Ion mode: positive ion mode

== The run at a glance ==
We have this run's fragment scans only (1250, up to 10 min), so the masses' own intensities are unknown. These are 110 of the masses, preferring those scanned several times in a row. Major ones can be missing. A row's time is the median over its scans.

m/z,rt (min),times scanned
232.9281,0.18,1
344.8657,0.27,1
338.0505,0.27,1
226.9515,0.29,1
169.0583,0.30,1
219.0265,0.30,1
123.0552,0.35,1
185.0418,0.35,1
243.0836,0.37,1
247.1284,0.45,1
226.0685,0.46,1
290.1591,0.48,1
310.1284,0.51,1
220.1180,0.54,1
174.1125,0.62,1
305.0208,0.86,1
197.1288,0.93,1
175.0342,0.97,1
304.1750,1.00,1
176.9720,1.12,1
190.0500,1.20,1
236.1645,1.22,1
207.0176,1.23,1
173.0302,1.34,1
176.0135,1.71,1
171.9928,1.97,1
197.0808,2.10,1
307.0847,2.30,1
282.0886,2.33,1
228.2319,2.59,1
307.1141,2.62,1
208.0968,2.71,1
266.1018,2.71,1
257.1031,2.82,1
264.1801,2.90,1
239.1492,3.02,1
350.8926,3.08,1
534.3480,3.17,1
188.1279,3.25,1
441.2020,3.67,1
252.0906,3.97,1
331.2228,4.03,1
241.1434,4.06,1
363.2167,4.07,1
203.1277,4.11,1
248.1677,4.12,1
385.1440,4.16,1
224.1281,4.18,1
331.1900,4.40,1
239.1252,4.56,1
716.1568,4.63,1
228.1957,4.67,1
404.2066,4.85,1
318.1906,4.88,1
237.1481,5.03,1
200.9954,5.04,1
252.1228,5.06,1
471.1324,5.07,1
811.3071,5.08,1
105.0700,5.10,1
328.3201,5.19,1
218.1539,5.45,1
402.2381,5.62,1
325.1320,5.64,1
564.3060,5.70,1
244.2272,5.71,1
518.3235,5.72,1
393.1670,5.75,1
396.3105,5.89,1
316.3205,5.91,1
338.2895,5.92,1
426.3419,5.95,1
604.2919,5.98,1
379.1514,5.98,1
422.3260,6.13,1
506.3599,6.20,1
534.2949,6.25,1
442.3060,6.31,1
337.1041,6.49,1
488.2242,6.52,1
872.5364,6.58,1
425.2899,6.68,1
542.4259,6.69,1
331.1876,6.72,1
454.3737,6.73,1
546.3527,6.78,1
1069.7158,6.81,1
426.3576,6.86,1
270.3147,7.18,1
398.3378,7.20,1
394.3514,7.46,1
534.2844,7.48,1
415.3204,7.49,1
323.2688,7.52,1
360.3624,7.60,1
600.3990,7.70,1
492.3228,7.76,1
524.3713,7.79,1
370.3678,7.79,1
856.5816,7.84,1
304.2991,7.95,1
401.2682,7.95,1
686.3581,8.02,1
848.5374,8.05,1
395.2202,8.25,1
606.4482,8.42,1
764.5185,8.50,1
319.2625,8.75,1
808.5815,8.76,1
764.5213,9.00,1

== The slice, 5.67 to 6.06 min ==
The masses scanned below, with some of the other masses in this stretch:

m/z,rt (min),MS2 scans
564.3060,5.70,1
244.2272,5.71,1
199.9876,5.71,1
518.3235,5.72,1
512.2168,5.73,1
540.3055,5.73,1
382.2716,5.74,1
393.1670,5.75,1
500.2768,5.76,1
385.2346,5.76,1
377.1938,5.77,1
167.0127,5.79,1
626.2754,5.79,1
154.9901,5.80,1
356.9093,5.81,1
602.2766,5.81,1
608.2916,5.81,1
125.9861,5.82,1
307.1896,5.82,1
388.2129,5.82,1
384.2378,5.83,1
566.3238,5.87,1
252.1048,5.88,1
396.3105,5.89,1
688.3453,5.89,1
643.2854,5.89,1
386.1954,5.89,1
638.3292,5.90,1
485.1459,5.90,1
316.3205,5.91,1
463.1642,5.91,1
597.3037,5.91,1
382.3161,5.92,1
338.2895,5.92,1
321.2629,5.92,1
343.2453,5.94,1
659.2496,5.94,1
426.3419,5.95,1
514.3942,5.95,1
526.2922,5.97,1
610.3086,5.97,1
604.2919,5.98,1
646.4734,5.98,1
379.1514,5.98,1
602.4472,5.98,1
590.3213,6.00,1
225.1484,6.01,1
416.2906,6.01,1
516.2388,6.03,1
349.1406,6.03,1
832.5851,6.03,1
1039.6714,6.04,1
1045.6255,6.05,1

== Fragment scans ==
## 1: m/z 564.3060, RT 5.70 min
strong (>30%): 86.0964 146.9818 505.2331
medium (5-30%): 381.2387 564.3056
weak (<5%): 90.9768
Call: Likely the lipid LPC 20:5 (C28H48NO7P, [M+Na]+).
Peaks: 86.0964 C5H12N+; 146.9818 C2H5NaO4P+; 505.2331 C25H39NaO7P+ (loss of C3H9N); 564.3056 C28H48NNaO7P+ precursor

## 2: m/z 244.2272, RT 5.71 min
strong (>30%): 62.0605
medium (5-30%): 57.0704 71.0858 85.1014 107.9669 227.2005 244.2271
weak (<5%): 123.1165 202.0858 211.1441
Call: N-acylethanolamine; NAE 12:0; C14H29NO2; [M+H]+.
Peaks: 57.0704 C4H9+; 62.0605 C2H8NO+; 71.0858 C5H11+; 85.1014 C6H13+; 123.1165 C9H15+; 227.2005 C14H27O2+ (loss of NH3); 244.2271 C14H30NO2+ precursor

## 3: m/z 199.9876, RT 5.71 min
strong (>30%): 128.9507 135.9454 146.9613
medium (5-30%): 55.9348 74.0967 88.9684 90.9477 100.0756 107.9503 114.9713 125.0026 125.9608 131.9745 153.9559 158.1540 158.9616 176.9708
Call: Likely inorganic or metal-containing ion.

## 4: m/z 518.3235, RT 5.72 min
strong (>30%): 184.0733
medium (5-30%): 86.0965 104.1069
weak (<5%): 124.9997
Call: Lipid: LPC 18:3 (C26H48NO7P, [M+H]+). Double-bond position and branching are not determined.
Peaks: 86.0965 C5H12N+; 104.1069 C5H14NO+; 124.9997 C2H6O4P+; 184.0733 C5H15NO4P+

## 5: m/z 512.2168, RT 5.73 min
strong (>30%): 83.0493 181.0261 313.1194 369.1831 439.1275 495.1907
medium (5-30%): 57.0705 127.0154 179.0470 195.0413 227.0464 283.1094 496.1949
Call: Tentative formulas, best first: C21H40NO9P2+ 0.77; C26H34F3NO4P+ 0.13. Assuming C21H40NO9P2+: assigned product ions: 495.1907 C21H37O9P2+, 439.1275 C17H29O9P2+, 369.1831 C19H30O5P+, 313.1194 C15H22O5P+, 283.1094 C14H20O4P+, 227.0464 C10H12O4P+, 195.0413 C6H12O5P+, 181.0261 C5H10O5P+, 179.0470 C6H12O4P+, 127.0154 C2H8O4P+, 83.0493 C5H7O+, 57.0705 C4H9+. Losses from the precursor: NH3 to 495.1907.

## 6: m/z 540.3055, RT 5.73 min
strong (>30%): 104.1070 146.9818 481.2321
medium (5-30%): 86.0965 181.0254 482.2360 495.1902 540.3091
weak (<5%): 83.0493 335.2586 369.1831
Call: Elutes with scan 4, and together they fit one molecule, C26H48NO7P, as [M+H]+ there and [M+Na]+ here. That would make the ion C26H48NNaO7P+.
Peaks: 83.0493 C5H7O+; 86.0965 C5H12N+; 104.1070 C5H14NO+; 146.9818 C2H5NaO4P+; 335.2586 C21H35O3+; 369.1831 C19H30O5P+; 481.2321 C23H39NaO7P+ (loss of C3H9N); 540.3091 C26H48NNaO7P+ precursor

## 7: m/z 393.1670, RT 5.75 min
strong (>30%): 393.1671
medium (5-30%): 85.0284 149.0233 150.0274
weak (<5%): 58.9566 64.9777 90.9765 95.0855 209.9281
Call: Tentative composition C22H26NaO5+. Another ion of the same compound would help confirm this.
Peaks: 85.0284 C4H5O2+; 95.0855 C7H11+; 149.0233 C8H5O3+; 393.1671 C22H26NaO5+ precursor

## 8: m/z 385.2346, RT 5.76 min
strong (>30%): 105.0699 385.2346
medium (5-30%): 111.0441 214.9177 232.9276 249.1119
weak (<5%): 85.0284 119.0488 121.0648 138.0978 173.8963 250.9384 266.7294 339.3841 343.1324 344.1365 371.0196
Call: Tentative composition C22H34NaO4+. A better scan would help confirm this.
Peaks: 85.0284 C4H5O2+; 105.0699 C8H9+; 111.0441 C6H7O2+; 119.0488 C8H7O+; 121.0648 C8H9O+; 249.1119 C14H17O4+; 385.2346 C22H34NaO4+ precursor

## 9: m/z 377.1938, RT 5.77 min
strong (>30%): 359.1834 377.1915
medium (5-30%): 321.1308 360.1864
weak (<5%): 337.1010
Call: Tentative composition C19H30NaO6+.
Peaks: 321.1308 C15H22NaO6+ (loss of C4H8); 359.1834 C19H28NaO5+ (loss of H2O); 377.1915 C19H30NaO6+ precursor
Possible structures for C19H30O6 [M+Na]+ (probability): 3,4-dibutoxy-2-butyl-5,6-dihydroxybenzoic acid, CCCCOc1c(O)c(O)c(C(=O)O)c(CCCC)c1OCCCC 14%; none of these 86%

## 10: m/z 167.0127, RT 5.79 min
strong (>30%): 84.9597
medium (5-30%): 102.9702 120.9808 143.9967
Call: Likely inorganic or metal-containing ion.

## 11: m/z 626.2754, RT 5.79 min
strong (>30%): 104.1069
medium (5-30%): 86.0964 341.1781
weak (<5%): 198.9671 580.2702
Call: Low-mass fragments fit 104.1069 C5H14NO+, 86.0964 C5H12N+.

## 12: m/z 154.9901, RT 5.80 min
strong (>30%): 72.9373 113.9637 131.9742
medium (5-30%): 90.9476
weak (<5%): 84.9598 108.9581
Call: Likely inorganic or metal-containing ion.

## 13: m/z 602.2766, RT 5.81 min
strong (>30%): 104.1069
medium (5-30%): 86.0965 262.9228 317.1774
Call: Low-mass fragments fit 104.1069 C5H14NO+, 86.0965 C5H12N+.

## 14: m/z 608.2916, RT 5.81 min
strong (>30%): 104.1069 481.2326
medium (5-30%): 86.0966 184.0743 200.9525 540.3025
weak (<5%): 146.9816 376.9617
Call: Low-mass fragments fit 104.1069 C5H14NO+, 86.0966 C5H12N+.

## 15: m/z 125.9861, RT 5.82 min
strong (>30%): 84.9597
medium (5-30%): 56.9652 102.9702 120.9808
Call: Likely calcium adduct ion: CaC3H4NO2+.

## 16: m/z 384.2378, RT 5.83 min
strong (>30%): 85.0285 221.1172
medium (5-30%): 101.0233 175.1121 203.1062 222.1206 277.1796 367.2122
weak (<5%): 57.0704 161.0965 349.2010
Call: Tentative composition C20H34NO6+.
Peaks: 57.0704 C4H9+; 85.0285 C4H5O2+; 101.0233 C4H5O3+; 161.0965 C11H13O+; 175.1121 C12H15O+; 203.1062 C13H15O2+; 221.1172 C13H17O3+; 277.1796 C17H25O3+; 349.2010 C20H29O5+ (loss of H2O + NH3); 367.2122 C20H31O6+ (loss of NH3)

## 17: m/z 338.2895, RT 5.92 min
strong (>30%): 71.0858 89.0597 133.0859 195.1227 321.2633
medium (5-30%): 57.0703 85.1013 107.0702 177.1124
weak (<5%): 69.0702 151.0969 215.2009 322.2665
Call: Likely formula C17H36O5 ([M+NH4]+, ion C17H40NO5+). Likely class: Organooxygen compounds.
Peaks: 57.0703 C4H9+; 69.0702 C5H9+; 71.0858 C5H11+; 85.1013 C6H13+; 107.0702 C4H11O3+; 151.0969 C6H15O4+; 195.1227 C8H19O5+; 321.2633 C17H37O5+ (loss of NH3)
Possible structures for C17H36O5 [M+NH4]+ (probability): 2-[2-[2-(2-nonoxyethoxy)ethoxy]ethoxy]ethanol, CCCCCCCCCOCCOCCOCCOCCO 29%; 2-[2-[2-[2-(7-methyloctoxy)ethoxy]ethoxy]ethoxy]ethanol, CC(C)CCCCCCOCCOCCOCCOCCO 18%; 2-[2-[2-[2-(6-methyloctoxy)ethoxy]ethoxy]ethoxy]ethanol, CCC(C)CCCCCOCCOCCOCCOCCO 9%; none of these 44%

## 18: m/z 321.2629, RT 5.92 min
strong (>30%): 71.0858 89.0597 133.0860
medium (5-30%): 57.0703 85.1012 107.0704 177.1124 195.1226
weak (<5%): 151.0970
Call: Comes out with scan 17, and the two masses fit one molecule, C17H36O5, as [M+NH4]+ there and [M+H]+ here. The ion is then C17H37O5+.
Peaks: 57.0703 C4H9+; 71.0858 C5H11+; 85.1012 C6H13+; 107.0704 C4H11O3+; 151.0970 C6H15O4+; 195.1226 C8H19O5+

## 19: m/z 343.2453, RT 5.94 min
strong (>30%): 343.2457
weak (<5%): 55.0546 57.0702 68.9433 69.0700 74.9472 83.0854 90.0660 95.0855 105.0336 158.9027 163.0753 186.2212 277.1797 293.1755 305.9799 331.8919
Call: Elutes with scan 17, and the two masses fit one molecule, C17H36O5, as [M+NH4]+ there and [M+Na]+ here. So this ion is probably C17H36NaO5+.

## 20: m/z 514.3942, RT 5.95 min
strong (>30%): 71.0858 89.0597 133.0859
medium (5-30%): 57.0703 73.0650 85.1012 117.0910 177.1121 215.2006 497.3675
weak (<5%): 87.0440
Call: Likely formula C25H52O9 ([M+NH4]+, ion C25H56NO9+). Likely class: Organooxygen compounds.
Peaks: 57.0703 C4H9+; 71.0858 C5H11+; 73.0650 C4H9O+; 85.1012 C6H13+; 87.0440 C4H7O2+; 89.0597 C4H9O2+; 117.0910 C6H13O2+; 133.0859 C6H13O3+; 177.1121 C8H17O4+; 215.2006 C13H27O2+; 497.3675 C25H53O9+ (loss of NH3)
Possible structures for C25H52O9 [M+NH4]+ (probability): CCCCCCCCCOCCOCCOCCOCCOCCOCCOCCOCCO 46%; CC(C)CCCCCCOCCOCCOCCOCCOCCOCCOCCOCCO (in silico) 3%; none of these 51%

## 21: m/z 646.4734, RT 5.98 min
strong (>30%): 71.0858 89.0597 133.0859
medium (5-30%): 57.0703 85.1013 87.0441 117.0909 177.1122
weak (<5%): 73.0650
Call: Level 3: related to the [M+NH4]+ ion of Polidocanol, CCCCCCCCCCCCOCCOCCOCCOCCOCCOCCOCCOCCOCCO, with +CH2O2 (+46.0055 Da). So [M+NH4]+ of C31H64O12. The formula is firmer than the structure.
Peaks: 57.0703 C4H9+; 71.0858 C5H11+; 73.0650 C4H9O+; 85.1013 C6H13+; 87.0441 C4H7O2+; 89.0597 C4H9O2+; 117.0909 C6H13O2+; 133.0859 C6H13O3+; 177.1122 C8H17O4+

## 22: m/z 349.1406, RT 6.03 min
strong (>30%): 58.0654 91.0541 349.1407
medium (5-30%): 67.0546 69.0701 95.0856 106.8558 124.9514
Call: Tentative formulas, best first: C18H25N2OS2+ 0.39. Low-mass fragments fit 95.0856 C7H11+, 91.0541 C7H7+, 69.0701 C5H9+, 67.0546 C5H7+, 58.0654 C3H8N+.

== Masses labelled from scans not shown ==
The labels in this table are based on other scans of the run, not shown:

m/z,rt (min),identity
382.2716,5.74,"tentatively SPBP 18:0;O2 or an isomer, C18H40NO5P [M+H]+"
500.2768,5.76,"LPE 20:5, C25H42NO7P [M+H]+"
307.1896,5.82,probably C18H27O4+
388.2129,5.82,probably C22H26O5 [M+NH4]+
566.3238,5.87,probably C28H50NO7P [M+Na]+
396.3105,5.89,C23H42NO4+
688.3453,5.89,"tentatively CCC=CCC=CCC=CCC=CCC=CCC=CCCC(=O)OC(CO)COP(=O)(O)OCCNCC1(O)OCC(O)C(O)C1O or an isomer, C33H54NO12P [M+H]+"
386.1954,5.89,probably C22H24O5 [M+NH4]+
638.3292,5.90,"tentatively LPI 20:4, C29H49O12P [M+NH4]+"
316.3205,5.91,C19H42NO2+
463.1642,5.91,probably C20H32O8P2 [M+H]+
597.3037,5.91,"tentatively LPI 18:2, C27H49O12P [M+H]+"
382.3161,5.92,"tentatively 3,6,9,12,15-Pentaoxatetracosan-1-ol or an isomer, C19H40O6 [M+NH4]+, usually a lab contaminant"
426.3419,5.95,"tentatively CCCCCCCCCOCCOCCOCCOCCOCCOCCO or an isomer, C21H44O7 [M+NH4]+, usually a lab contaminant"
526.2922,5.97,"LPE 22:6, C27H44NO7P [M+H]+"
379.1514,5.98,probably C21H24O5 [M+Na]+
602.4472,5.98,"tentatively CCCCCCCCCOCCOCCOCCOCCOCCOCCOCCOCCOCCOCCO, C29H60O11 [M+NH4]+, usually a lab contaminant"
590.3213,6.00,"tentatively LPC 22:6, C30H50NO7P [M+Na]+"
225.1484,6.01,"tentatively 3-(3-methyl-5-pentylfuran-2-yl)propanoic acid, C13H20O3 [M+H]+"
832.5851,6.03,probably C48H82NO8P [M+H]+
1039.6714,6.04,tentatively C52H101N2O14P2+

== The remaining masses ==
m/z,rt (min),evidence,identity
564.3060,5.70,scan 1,"likely LPC 20:5, C28H48NO7P [M+Na]+"
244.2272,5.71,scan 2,"NAE 12:0, C14H29NO2 [M+H]+"
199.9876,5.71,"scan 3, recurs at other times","probably an inorganic or metal-containing ion (perhaps background, or a peak's tail)"
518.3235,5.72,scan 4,"LPC 18:3, C26H48NO7P [M+H]+"
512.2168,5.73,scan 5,unassigned
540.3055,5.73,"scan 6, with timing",probably [M+Na]+ of the molecule that gives 518.3235 (LPC 18:3)
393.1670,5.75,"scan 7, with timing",probably [M+Na]+ of the molecule that gives 388.2129 (C22H26O5)
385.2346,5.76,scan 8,tentatively C22H34NaO4+
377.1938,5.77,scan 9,tentatively C19H30NaO6+
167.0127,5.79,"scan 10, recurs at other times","probably an inorganic or metal-containing ion (perhaps background, or a peak's tail)"
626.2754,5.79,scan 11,unassigned
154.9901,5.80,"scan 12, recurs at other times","probably an inorganic or metal-containing ion (perhaps background, or a peak's tail)"
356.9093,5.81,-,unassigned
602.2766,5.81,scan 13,unassigned
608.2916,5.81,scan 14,unassigned
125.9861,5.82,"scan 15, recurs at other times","probably a calcium adduct ion (perhaps background, or a peak's tail)"
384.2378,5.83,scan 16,tentatively C20H34NO6+
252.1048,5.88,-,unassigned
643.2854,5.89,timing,probably [M+Na]+ of the molecule that gives 638.3292 (tentatively LPI 20:4)
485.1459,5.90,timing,probably [M+Na]+ of the molecule that gives 463.1642 (C20H32O8P2)
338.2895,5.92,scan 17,"probably C17H36O5 [M+NH4]+, in a PEG-type series, so probably a contaminant"
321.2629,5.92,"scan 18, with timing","probably [M+H]+ of the molecule that gives 338.2895 (C17H36O5), in a PEG-type series, so probably a contaminant"
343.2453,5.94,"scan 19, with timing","probably [M+Na]+ of the molecule that gives 338.2895 (C17H36O5), in a PEG-type series, so probably a contaminant"
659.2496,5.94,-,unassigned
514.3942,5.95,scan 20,"probably C25H52O9 [M+NH4]+, in a PEG-type series, so probably a contaminant"
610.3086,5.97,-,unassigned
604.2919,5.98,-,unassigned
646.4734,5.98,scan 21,probably C31H64O12 [M+NH4]+
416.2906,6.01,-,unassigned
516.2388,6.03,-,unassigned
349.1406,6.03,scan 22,unassigned
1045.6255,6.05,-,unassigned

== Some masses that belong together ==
- At 5.72 min, 2 masses probably come from one molecule, LPC 18:3 (C26H48NO7P): 518.3235 [M+H]+ and 540.3055 [M+Na]+.
- At 5.82 min, 2 masses probably come from one molecule, C22H26O5: 388.2129 [M+NH4]+ and 393.1670 [M+Na]+.
- At 5.90 min, 2 masses probably come from one molecule, tentatively LPI 20:4 (C29H49O12P): 638.3292 [M+NH4]+ and 643.2854 [M+Na]+.
- At 5.91 min, 2 masses probably come from one molecule, C20H32O8P2: 463.1642 [M+H]+ and 485.1459 [M+Na]+.
- At 5.92 min, 3 masses probably come from one molecule, C17H36O5, in a PEG-type series, so probably a contaminant: 338.2895 [M+NH4]+, 321.2629 [M+H]+ and 343.2453 [M+Na]+.